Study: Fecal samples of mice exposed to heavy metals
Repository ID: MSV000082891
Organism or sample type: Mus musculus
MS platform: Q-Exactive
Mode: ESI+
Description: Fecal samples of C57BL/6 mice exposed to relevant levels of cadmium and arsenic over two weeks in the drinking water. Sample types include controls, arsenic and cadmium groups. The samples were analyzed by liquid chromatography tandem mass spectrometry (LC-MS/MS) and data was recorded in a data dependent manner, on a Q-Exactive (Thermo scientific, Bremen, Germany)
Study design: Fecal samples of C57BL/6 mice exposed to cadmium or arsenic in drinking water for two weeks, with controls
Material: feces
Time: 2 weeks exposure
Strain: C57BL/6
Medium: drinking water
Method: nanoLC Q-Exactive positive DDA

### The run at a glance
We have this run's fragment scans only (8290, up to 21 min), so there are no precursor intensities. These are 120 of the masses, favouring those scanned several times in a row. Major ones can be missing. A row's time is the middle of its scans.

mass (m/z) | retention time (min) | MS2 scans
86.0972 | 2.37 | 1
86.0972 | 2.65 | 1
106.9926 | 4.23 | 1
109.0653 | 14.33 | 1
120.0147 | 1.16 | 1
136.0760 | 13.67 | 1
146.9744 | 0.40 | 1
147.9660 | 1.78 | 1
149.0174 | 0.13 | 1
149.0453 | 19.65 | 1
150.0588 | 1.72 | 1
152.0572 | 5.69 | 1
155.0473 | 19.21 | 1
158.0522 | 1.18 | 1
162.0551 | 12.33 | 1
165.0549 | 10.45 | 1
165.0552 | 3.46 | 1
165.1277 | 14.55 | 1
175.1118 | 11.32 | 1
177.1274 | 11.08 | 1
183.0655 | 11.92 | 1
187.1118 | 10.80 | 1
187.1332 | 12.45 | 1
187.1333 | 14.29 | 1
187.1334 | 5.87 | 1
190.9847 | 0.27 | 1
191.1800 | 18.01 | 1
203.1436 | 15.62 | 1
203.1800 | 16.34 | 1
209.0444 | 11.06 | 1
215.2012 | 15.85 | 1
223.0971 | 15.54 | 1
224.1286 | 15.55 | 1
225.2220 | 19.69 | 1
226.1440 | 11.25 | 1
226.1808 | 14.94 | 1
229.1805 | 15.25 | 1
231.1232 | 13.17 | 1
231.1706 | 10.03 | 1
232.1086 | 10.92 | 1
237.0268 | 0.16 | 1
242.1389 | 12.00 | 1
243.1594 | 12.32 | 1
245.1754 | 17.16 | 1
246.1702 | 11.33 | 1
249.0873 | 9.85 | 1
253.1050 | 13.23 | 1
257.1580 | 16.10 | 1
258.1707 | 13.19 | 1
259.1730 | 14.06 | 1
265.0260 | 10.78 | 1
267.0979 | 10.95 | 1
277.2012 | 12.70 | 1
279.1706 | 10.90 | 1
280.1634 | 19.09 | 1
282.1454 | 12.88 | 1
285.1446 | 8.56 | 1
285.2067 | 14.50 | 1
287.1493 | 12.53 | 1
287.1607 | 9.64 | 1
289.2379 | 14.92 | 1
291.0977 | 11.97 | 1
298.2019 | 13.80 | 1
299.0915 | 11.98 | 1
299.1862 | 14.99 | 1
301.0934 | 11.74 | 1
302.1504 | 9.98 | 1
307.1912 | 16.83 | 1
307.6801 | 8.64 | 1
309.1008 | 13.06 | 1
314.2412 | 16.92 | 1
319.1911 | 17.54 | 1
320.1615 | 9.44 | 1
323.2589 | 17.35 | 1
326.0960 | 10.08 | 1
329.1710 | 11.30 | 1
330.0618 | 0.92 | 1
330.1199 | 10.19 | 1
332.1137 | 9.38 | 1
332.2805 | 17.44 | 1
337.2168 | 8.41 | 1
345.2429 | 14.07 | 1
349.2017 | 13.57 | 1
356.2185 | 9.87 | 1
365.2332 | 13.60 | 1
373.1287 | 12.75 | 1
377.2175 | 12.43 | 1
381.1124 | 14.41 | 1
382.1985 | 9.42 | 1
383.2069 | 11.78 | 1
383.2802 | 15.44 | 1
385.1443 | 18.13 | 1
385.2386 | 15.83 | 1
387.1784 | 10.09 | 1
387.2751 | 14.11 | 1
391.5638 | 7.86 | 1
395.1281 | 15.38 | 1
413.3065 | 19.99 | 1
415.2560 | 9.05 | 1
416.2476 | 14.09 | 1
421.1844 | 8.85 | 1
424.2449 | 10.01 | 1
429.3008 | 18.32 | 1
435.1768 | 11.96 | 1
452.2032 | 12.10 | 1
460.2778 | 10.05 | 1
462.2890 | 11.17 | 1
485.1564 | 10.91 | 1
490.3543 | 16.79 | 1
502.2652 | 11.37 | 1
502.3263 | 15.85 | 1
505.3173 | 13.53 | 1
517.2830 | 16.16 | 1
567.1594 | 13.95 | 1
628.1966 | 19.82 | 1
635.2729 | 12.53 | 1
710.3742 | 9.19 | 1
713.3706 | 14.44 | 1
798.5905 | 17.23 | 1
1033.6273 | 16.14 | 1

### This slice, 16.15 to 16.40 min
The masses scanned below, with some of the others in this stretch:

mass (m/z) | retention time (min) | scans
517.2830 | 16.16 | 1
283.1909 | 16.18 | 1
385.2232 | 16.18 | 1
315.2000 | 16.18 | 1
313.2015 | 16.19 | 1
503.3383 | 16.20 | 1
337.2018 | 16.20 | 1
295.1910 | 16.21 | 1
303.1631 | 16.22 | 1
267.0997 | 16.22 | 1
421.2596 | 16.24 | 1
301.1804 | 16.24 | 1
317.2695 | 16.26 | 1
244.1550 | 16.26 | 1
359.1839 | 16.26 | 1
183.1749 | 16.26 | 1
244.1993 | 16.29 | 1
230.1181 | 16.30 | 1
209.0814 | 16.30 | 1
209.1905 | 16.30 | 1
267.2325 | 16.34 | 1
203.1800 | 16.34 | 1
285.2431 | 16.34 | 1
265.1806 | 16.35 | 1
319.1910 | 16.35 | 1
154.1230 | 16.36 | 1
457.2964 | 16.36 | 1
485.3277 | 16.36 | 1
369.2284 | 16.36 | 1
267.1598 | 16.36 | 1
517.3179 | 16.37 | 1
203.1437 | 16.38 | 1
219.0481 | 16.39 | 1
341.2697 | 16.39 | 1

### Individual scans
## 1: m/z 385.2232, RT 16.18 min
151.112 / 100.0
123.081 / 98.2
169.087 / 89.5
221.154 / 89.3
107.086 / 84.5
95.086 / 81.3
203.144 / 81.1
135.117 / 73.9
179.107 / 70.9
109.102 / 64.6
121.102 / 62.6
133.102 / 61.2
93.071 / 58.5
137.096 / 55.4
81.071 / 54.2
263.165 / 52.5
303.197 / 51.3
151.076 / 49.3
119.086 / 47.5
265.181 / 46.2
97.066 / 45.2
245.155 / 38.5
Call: Ion C20H33O7+, likely [M+H]+ of C20H32O7; structure open.
Assigned peaks:
  81.071: C6H9+
  93.071: C7H9+
  95.086: C7H11+
  97.066: C6H9O+
  107.086: C8H11+
  109.102: C8H13+
  119.086: C9H11+
  121.102: C9H13+
  123.081: C8H11O+
  133.102: C10H13+
  135.117: C10H15+
  137.096: C9H13O+
  151.076: C9H11O2+
  151.112: C10H15O+
  169.087: C9H13O3+
  179.107: C11H15O2+
  203.144: C14H19O+
  221.154: C14H21O2+
  263.165: C16H23O3+
  265.181: C16H25O3+
  303.197: C19H27O3+

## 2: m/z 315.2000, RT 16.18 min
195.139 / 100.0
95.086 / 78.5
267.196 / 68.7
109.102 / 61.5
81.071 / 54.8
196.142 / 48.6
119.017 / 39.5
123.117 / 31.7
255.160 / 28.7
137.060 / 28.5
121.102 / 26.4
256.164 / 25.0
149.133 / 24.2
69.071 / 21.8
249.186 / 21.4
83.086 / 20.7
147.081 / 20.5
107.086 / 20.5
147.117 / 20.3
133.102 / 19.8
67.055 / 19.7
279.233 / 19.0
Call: Losses from the precursor: CH4S to 267.196. Fragments with one fitting formula: 149.133 C11H17+, 123.117 C9H15+, 121.102 C9H13+, 109.102 C8H13+, 107.086 C8H11+, 95.086 C7H11+, 83.086 C6H11+, 81.071 C6H9+, 69.071 C5H9+, 67.055 C5H7+. Ranked ion formulas (unconfirmed): C17H31O3S+, score 0.28. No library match.

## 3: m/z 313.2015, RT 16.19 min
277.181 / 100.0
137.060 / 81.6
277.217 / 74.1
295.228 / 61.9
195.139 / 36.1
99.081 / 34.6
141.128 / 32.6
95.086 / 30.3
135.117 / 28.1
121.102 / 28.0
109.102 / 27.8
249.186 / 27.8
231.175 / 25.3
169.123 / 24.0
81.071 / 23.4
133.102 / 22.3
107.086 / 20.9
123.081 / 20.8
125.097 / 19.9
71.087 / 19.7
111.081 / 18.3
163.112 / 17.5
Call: Ion C17H29O5+, likely [M+H]+ of C17H28O5; structure open.
Assigned peaks:
  71.087: C5H11+
  81.071: C6H9+
  95.086: C7H11+
  99.081: C6H11O+
  107.086: C8H11+
  109.102: C8H13+
  111.081: C7H11O+
  121.102: C9H13+
  123.081: C8H11O+
  125.097: C8H13O+
  133.102: C10H13+
  135.117: C10H15+
  137.060: C8H9O2+
  141.128: C9H17O+
  163.112: C11H15O+
  169.123: C10H17O2+
  195.139: C12H19O2+
  231.175: C16H23O+
  249.186: C16H25O2+ (CH2O2 + H2O lost)
  277.181: C17H25O3+ (2 H2O lost)

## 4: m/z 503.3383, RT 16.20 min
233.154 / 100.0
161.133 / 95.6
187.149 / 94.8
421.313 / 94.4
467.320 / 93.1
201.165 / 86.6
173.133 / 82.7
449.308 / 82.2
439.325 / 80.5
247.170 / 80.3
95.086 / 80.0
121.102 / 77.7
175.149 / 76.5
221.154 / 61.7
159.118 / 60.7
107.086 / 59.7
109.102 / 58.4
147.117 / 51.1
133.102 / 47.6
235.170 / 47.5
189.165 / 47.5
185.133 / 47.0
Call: Ion C30H47O6+, likely [M+H]+ of C30H46O6; structure open.
Assigned peaks:
  95.086: C7H11+
  107.086: C8H11+
  109.102: C8H13+
  121.102: C9H13+
  133.102: C10H13+
  147.117: C11H15+
  159.118: C12H15+
  161.133: C12H17+
  173.133: C13H17+
  175.149: C13H19+
  185.133: C14H17+
  187.149: C14H19+
  189.165: C14H21+
  201.165: C15H21+
  221.154: C14H21O2+
  233.154: C15H21O2+
  235.170: C15H23O2+
  247.170: C16H23O2+
  421.313: C29H41O2+
  439.325: C29H43O3+ (CH2O2 + H2O lost)
  449.308: C30H41O3+ (3 H2O lost)
  467.320: C30H43O4+ (2 H2O lost)

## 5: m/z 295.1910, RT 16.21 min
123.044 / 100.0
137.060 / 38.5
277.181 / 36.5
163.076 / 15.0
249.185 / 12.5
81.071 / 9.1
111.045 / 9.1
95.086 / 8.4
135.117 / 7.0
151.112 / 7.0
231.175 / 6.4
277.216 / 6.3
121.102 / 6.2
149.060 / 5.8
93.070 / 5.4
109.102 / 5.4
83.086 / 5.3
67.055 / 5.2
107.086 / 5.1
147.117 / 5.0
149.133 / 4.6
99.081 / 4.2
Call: Ion C17H27O4+, likely [M+H]+ of C17H26O4; structure open.
Chance of each structure for C17H26O4 [M+H]+:
  0.17 O=C(O)CCCCCCCCCCc1cc(O)cc(O)c1 (in silico)
  0.08 11-(3,4-dihydroxyphenyl)undecanoic acid, O=C(O)CCCCCCCCCCc1ccc(O)c(O)c1
  0.75 other
Assigned peaks:
  67.055: C5H7+
  81.071: C6H9+
  83.086: C6H11+
  93.070: C7H9+
  95.086: C7H11+
  99.081: C6H11O+
  107.086: C8H11+
  109.102: C8H13+
  111.045: C6H7O2+
  121.102: C9H13+
  123.044: C7H7O2+
  135.117: C10H15+
  137.060: C8H9O2+
  147.117: C11H15+
  149.060: C9H9O2+
  149.133: C11H17+
  151.112: C10H15O+
  163.076: C10H11O2+
  231.175: C16H23O+ (CH2O2 + H2O lost)
  249.185: C16H25O2+ (CH2O2 lost)
  277.181: C17H25O3+ (H2O lost)

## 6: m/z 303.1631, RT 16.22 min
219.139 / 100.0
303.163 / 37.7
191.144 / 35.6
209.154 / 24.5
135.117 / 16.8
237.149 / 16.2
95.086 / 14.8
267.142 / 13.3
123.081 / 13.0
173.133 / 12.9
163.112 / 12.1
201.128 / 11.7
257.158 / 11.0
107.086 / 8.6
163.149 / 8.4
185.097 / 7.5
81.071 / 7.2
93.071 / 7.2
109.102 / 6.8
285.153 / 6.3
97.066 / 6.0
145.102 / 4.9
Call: Tentative composition C15H27O4S+.
Assigned peaks:
  81.071: C6H9+
  93.071: C7H9+
  95.086: C7H11+
  97.066: C6H9O+
  107.086: C8H11+
  109.102: C8H13+
  123.081: C8H11O+
  135.117: C10H15+
  145.102: C11H13+
  163.112: C11H15O+
  163.149: C12H19+
  173.133: C13H17+
  185.097: C13H13O+
  191.144: C13H19O+
  201.128: C14H17O+
  209.154: C13H21O2+ (C2H6O2S lost)
  219.139: C14H19O2+
  237.149: C14H21O3+
  257.158: C14H25O2S+ (CH2O2 lost)
  267.142: C15H23O2S+ (2 H2O lost)
  285.153: C15H25O3S+ (H2O lost)
  303.163: C15H27O4S+ precursor

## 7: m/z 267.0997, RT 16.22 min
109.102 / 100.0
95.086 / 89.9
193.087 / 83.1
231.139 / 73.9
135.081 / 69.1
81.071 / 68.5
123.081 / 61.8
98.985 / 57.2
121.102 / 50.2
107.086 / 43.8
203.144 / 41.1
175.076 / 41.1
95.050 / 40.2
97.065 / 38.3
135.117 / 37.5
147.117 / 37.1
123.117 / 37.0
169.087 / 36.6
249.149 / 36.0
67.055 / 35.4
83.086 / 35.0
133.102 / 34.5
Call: Tentative composition C12H15N2O5+. This spectrum alone may not be enough to confirm it.
Chance of each structure for C12H14N2O5 [M+H]+:
  0.44 Aminobenzoyl-glutamate, Nc1ccc(C(=O)NC(CCC(=O)O)C(=O)O)cc1
  0.56 other
Assigned peaks:
  67.055: C5H7+
  81.071: C6H9+
  83.086: C6H11+
  95.050: C6H7O+
  95.086: C7H11+
  97.065: C6H9O+
  107.086: C8H11+
  109.102: C8H13+
  121.102: C9H13+
  123.081: C8H11O+
  123.117: C9H15+
  133.102: C10H13+
  135.081: C9H11O+
  135.117: C10H15+
  147.117: C11H15+
  169.087: C9H13O3+ (C3H2N2O2 lost)
  175.076: C11H11O2+ (CH4N2O3 lost)
  193.087: C11H13O3+ (CH2N2O2 lost)

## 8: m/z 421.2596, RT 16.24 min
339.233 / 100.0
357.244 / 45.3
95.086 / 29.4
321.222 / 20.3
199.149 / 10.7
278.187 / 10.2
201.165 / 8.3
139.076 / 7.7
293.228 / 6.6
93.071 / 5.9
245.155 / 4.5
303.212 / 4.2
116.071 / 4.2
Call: Ion C24H37O6+, likely [M+H]+ of C24H36O6; structure open. Likely class: Steroids and steroid derivatives.
Assigned peaks:
  93.071: C7H9+
  95.086: C7H11+
  139.076: C8H11O2+
  199.149: C15H19+
  201.165: C15H21+
  245.155: C16H21O2+
  293.228: C22H29+
  303.212: C23H27+
  321.222: C23H29O+
  339.233: C23H31O2+
  357.244: C23H33O3+ (CH2O2 + H2O lost)

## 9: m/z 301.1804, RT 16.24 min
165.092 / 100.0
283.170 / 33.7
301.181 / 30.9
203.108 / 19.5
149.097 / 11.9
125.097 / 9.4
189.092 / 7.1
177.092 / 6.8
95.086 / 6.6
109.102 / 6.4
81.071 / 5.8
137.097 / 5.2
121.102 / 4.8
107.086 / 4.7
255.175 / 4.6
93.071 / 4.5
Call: The ion is C19H25O3+.
Assigned peaks:
  81.071: C6H9+
  93.071: C7H9+
  95.086: C7H11+
  107.086: C8H11+
  109.102: C8H13+
  121.102: C9H13+
  125.097: C8H13O+
  137.097: C9H13O+
  149.097: C10H13O+
  165.092: C10H13O2+
  177.092: C11H13O2+
  189.092: C12H13O2+
  203.108: C13H15O2+ (C6H10O lost)
  255.175: C18H23O+ (CH2O2 lost)
  283.170: C19H23O2+ (H2O lost)
  301.181: C19H25O3+ precursor

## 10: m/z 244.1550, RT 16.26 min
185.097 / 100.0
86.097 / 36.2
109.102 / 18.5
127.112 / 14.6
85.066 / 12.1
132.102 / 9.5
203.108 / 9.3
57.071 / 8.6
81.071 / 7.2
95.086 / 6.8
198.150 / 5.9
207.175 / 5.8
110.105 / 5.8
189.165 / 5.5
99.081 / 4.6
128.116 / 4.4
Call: The ion is C12H22NO4+. Much of the strong signal is not assigned to this ion.

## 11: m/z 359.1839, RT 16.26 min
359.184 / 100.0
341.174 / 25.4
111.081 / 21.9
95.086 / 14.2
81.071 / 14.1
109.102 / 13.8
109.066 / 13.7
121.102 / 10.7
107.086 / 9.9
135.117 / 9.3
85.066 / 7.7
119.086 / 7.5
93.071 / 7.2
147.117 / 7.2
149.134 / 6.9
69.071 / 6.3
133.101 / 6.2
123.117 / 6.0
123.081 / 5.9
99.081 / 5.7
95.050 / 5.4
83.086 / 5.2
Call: Losses from the precursor: H2O to 341.174. Fragments with one fitting formula: 149.134 C11H17+, 147.117 C11H15+, 135.117 C10H15+, 133.101 C10H13+, 123.117 C9H15+, 123.081 C8H11O+, 121.102 C9H13+, 119.086 C9H11+, 111.081 C7H11O+, 109.102 C8H13+, 109.066 C7H9O+, 107.086 C8H11+, 99.081 C6H11O+, 95.086 C7H11+, 95.050 C6H7O+, 93.071 C7H9+, 85.066 C5H9O+, 83.086 C6H11+, 81.071 C6H9+, 69.071 C5H9+. Ranked ion formulas (unconfirmed): C16H27N2O7+, score 0.14. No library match.

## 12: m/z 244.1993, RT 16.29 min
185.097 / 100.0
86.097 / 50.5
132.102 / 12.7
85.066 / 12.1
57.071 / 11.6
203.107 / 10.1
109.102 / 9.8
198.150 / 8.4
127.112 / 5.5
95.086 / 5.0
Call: No confident formula. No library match.

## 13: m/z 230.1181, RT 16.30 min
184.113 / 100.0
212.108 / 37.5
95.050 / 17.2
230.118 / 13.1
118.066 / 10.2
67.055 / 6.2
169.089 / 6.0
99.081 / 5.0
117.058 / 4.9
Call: Ion C14H16NO2+, likely [M+H]+ of C14H15NO2; structure open. Likely class: Indoles and derivatives.
Chance of each structure for C14H15NO2 [M+H]+:
  0.07 CC1(C)CC1(C(=O)O)c1c[nH]c2ccccc12
  0.04 CC1(C)CC1(C(=O)O)c1cc2ccccc2[nH]1
  0.89 other
Assigned peaks:
  67.055: C5H7+
  95.050: C6H7O+
  99.081: C6H11O+
  118.066: C8H8N+
  184.113: C13H14N+ (CH2O2 lost)
  212.108: C14H14NO+ (H2O lost)
  230.118: C14H16NO2+ precursor

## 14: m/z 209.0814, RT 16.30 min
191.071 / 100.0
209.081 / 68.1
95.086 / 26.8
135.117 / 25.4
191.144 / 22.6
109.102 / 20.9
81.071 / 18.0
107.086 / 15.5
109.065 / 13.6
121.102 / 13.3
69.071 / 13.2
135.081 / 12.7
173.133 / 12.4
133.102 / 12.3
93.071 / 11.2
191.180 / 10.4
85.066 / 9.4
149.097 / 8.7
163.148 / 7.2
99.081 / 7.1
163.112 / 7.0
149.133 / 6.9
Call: The ion is C11H13O4+.
Assigned peaks:
  69.071: C5H9+
  81.071: C6H9+
  85.066: C5H9O+
  93.071: C7H9+
  95.086: C7H11+
  107.086: C8H11+
  109.065: C7H9O+
  109.102: C8H13+ (C3O4 lost)
  121.102: C9H13+ (C2O4 lost)
  135.081: C9H11O+ (C2H2O3 lost)
  191.071: C11H11O3+ (H2O lost)
  209.081: C11H13O4+ precursor

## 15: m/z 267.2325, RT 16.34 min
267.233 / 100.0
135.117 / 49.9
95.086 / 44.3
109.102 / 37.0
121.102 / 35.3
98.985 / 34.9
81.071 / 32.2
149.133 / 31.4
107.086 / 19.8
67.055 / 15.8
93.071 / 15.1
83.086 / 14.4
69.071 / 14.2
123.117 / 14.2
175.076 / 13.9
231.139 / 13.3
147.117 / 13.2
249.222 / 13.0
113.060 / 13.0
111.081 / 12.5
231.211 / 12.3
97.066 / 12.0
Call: The ion is C17H31O2+.
Assigned peaks:
  67.055: C5H7+
  69.071: C5H9+
  81.071: C6H9+
  83.086: C6H11+
  93.071: C7H9+
  95.086: C7H11+
  97.066: C6H9O+
  107.086: C8H11+
  109.102: C8H13+
  111.081: C7H11O+
  113.060: C6H9O2+
  121.102: C9H13+
  123.117: C9H15+
  135.117: C10H15+
  149.133: C11H17+
  231.211: C17H27+ (2 H2O lost)
  249.222: C17H29O+ (H2O lost)
  267.233: C17H31O2+ precursor

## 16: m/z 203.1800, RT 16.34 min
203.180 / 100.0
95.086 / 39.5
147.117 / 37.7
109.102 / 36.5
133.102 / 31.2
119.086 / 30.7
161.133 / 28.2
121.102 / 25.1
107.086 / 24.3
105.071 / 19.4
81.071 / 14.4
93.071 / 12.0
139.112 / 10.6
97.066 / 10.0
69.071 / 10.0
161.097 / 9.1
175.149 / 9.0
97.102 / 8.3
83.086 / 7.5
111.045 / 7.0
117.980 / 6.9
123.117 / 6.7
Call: The ion is C15H23+.
Assigned peaks:
  69.071: C5H9+
  81.071: C6H9+
  83.086: C6H11+
  93.071: C7H9+
  95.086: C7H11+
  97.102: C7H13+
  105.071: C8H9+ (C7H14 lost)
  107.086: C8H11+ (C7H12 lost)
  109.102: C8H13+ (C7H10 lost)
  119.086: C9H11+ (C6H12 lost)
  121.102: C9H13+ (C6H10 lost)
  123.117: C9H15+ (C6H8 lost)
  133.102: C10H13+ (C5H10 lost)
  147.117: C11H15+ (C4H8 lost)
  161.133: C12H17+ (C3H6 lost)
  175.149: C13H19+ (C2H4 lost)
  203.180: C15H23+ precursor

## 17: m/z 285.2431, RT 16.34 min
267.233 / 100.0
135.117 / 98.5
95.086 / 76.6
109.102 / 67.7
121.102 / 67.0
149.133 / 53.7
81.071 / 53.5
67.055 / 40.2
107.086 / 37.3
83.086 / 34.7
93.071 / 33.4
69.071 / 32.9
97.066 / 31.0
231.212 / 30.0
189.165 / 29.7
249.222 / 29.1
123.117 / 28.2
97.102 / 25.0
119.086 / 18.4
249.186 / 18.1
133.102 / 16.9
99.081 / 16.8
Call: Ion C17H33O3+, likely [M+H]+ of C17H32O3; structure open.
Assigned peaks:
  67.055: C5H7+
  69.071: C5H9+
  81.071: C6H9+
  83.086: C6H11+
  93.071: C7H9+
  95.086: C7H11+
  97.066: C6H9O+
  97.102: C7H13+
  99.081: C6H11O+
  107.086: C8H11+
  109.102: C8H13+
  119.086: C9H11+
  121.102: C9H13+
  123.117: C9H15+
  133.102: C10H13+
  135.117: C10H15+
  149.133: C11H17+
  189.165: C14H21+
  231.212: C17H27+ (3 H2O lost)
  249.222: C17H29O+ (2 H2O lost)
  267.233: C17H31O2+ (H2O lost)

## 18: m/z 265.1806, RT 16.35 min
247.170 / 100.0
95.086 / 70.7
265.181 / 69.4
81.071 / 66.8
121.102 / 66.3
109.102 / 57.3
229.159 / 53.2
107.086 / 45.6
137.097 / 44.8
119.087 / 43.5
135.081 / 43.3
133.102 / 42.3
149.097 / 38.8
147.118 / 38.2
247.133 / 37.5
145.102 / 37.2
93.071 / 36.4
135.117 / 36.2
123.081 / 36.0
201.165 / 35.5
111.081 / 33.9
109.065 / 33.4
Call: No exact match. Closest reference: 12,15-dihydroxy-7-methyl-8-oxabicyclo[11.3.0]hexadeca-2,10-dien-9-one, CC1CCCC=CC2CC(O)CC2C(O)C=CC(=O)O1 ([M+H-H2O]+ 263.1642), shifted by +2.0157 (+H2). Ion formula C16H25O3+. Treat the relationship as a lead only.
Assigned peaks:
  81.071: C6H9+
  93.071: C7H9+
  95.086: C7H11+
  107.086: C8H11+
  109.065: C7H9O+
  109.102: C8H13+
  119.087: C9H11+
  121.102: C9H13+
  123.081: C8H11O+
  133.102: C10H13+
  135.081: C9H11O+
  135.117: C10H15+
  137.097: C9H13O+
  145.102: C11H13+
  147.118: C11H15+
  149.097: C10H13O+
  201.165: C15H21+ (CH2O2 + H2O lost)
  229.159: C16H21O+ (2 H2O lost)
  247.170: C16H23O2+ (H2O lost)
  265.181: C16H25O3+ precursor

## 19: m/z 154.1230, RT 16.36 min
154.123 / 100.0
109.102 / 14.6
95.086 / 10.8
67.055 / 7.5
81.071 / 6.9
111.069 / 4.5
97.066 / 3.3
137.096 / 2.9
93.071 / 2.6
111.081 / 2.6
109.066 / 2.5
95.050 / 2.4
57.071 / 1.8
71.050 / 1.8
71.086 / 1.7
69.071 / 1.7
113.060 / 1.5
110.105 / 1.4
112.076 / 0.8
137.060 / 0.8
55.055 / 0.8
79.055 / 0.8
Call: The ion is C9H16NO+.
Assigned peaks:
  55.055: C4H7+ (C5H9NO lost)
  57.071: C4H9+ (C5H7NO lost)
  67.055: C5H7+ (C4H9NO lost)
  69.071: C5H9+ (C4H7NO lost)
  71.050: C4H7O+ (C5H9N lost)
  71.086: C5H11+ (C4H5NO lost)
  79.055: C6H7+ (C3H9NO lost)
  81.071: C6H9+ (C3H7NO lost)
  93.071: C7H9+ (C2H7NO lost)
  95.050: C6H7O+ (C3H9N lost)
  95.086: C7H11+ (C2H5NO lost)
  97.066: C6H9O+ (C3H7N lost)
  109.066: C7H9O+ (C2H7N lost)
  109.102: C8H13+ (CH3NO lost)
  111.081: C7H11O+ (C2H5N lost)
  112.076: C6H10NO+ (C3H6 lost)
  137.096: C9H13O+ (NH3 lost)
  154.123: C9H16NO+ precursor

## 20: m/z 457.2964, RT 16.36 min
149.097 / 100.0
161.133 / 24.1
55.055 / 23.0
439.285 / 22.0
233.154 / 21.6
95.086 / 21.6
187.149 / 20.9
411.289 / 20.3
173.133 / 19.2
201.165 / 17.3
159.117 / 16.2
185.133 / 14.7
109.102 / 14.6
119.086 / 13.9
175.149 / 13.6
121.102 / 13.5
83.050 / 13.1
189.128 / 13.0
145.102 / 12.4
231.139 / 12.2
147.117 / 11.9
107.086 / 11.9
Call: The ion is C28H41O5+.
Assigned peaks:
  55.055: C4H7+
  83.050: C5H7O+
  95.086: C7H11+
  107.086: C8H11+
  109.102: C8H13+
  119.086: C9H11+
  121.102: C9H13+
  145.102: C11H13+
  147.117: C11H15+
  149.097: C10H13O+
  159.117: C12H15+
  161.133: C12H17+
  173.133: C13H17+
  175.149: C13H19+
  185.133: C14H17+
  187.149: C14H19+
  189.128: C13H17O+
  201.165: C15H21+
  231.139: C15H19O2+
  233.154: C15H21O2+
  439.285: C28H39O4+ (H2O lost)

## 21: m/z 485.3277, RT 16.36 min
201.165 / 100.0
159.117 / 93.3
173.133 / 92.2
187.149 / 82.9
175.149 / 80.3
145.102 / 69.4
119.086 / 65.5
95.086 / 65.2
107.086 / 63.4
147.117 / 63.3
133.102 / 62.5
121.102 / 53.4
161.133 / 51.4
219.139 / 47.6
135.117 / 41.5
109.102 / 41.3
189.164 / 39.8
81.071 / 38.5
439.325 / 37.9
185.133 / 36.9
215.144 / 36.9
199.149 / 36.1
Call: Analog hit: Asiatic Acid | CC1CCC2(C(=O)O)CCC3(C)C(=CCC4C5(C)CC(O)C(O)C(C)(CO)C5CCC43C)C2C1C | [M+H-H2O]+ | delta +13.9793 | +O -H2. Ion formula C30H45O5+. Reads as CH2 oxidized to a carbonyl. The link is tentative.
Assigned peaks:
  81.071: C6H9+
  95.086: C7H11+
  107.086: C8H11+
  109.102: C8H13+
  119.086: C9H11+
  121.102: C9H13+
  133.102: C10H13+
  135.117: C10H15+
  145.102: C11H13+
  147.117: C11H15+
  159.117: C12H15+
  161.133: C12H17+
  173.133: C13H17+
  175.149: C13H19+
  187.149: C14H19+
  189.164: C14H21+
  199.149: C15H19+
  201.165: C15H21+
  215.144: C15H19O+
  219.139: C14H19O2+
  439.325: C29H43O3+ (CH2O2 lost)

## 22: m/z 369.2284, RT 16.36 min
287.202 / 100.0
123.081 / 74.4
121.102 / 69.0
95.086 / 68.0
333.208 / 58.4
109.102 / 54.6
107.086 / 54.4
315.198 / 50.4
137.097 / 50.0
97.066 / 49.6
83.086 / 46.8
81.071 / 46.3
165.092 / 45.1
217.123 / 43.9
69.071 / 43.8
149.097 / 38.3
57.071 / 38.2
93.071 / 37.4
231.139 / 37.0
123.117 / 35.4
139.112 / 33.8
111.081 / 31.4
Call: Tentative composition C20H33O6+.
Assigned peaks:
  57.071: C4H9+
  69.071: C5H9+
  81.071: C6H9+
  83.086: C6H11+
  93.071: C7H9+
  95.086: C7H11+
  97.066: C6H9O+
  107.086: C8H11+
  109.102: C8H13+
  111.081: C7H11O+
  121.102: C9H13+
  123.081: C8H11O+
  123.117: C9H15+
  137.097: C9H13O+
  139.112: C9H15O+
  149.097: C10H13O+
  165.092: C10H13O2+
  287.202: C19H27O2+
  315.198: C20H27O3+ (3 H2O lost)
  333.208: C20H29O4+ (2 H2O lost)

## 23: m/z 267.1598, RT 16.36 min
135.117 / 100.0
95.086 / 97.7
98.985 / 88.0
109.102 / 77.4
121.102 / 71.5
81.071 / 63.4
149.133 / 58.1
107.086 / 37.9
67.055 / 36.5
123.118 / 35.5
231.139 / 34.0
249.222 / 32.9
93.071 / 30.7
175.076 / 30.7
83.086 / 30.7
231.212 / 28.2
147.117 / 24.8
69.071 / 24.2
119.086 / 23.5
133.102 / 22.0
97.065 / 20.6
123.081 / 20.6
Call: Ion C15H23O4+, likely [M+H]+ of C15H22O4; structure open.
Assigned peaks:
  67.055: C5H7+
  69.071: C5H9+
  81.071: C6H9+
  83.086: C6H11+
  93.071: C7H9+
  95.086: C7H11+
  97.065: C6H9O+
  107.086: C8H11+
  109.102: C8H13+
  119.086: C9H11+
  121.102: C9H13+
  123.081: C8H11O+
  123.118: C9H15+
  133.102: C10H13+
  135.117: C10H15+
  147.117: C11H15+
  149.133: C11H17+
  231.139: C15H19O2+ (2 H2O lost)

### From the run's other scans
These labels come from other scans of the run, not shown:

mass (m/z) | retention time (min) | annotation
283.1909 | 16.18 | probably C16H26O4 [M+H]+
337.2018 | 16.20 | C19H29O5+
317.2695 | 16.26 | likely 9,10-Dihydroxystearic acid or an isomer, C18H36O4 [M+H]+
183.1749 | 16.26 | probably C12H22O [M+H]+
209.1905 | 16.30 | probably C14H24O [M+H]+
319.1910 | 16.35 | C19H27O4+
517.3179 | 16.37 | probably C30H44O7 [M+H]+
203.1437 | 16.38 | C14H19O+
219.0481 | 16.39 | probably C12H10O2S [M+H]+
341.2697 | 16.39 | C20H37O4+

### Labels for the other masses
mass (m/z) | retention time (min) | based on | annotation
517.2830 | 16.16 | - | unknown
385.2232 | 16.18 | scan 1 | probably C20H32O7 [M+H]+
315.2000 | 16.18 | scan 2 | unknown
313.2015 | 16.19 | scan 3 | probably C17H28O5 [M+H]+
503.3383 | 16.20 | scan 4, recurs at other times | probably C30H46O6 [M+H]+ (perhaps background, or a peak's tail)
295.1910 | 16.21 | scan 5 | probably C17H26O4 [M+H]+
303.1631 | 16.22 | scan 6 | tentatively C15H27O4S+
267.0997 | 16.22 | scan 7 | tentatively C12H15N2O5+
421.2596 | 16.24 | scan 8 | probably C24H36O6 [M+H]+
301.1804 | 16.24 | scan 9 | C19H25O3+
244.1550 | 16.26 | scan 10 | probably C12H22NO4+ (the spectrum may be mixed)
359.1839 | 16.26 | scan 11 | unknown
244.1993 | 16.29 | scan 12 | unknown
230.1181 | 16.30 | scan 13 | probably C14H15NO2 [M+H]+
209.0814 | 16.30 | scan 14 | C11H13O4+
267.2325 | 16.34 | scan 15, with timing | probably [M+H-H2O]+ of the molecule that gives 285.2431 (C17H32O3)
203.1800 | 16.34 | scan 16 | C15H23+
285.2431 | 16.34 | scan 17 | probably C17H32O3 [M+H]+
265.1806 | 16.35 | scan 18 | C16H25O3+
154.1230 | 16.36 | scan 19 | C9H16NO+
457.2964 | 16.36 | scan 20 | C28H41O5+
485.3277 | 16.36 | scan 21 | C30H45O5+
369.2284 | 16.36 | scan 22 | tentatively C20H33O6+
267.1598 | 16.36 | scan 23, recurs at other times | probably C15H22O4 [M+H]+ (perhaps background, or a peak's tail)

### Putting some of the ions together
- At 16.34 min, 2 masses probably come from one molecule, C17H32O3: 285.2431 [M+H]+ and 267.2325 [M+H-H2O]+.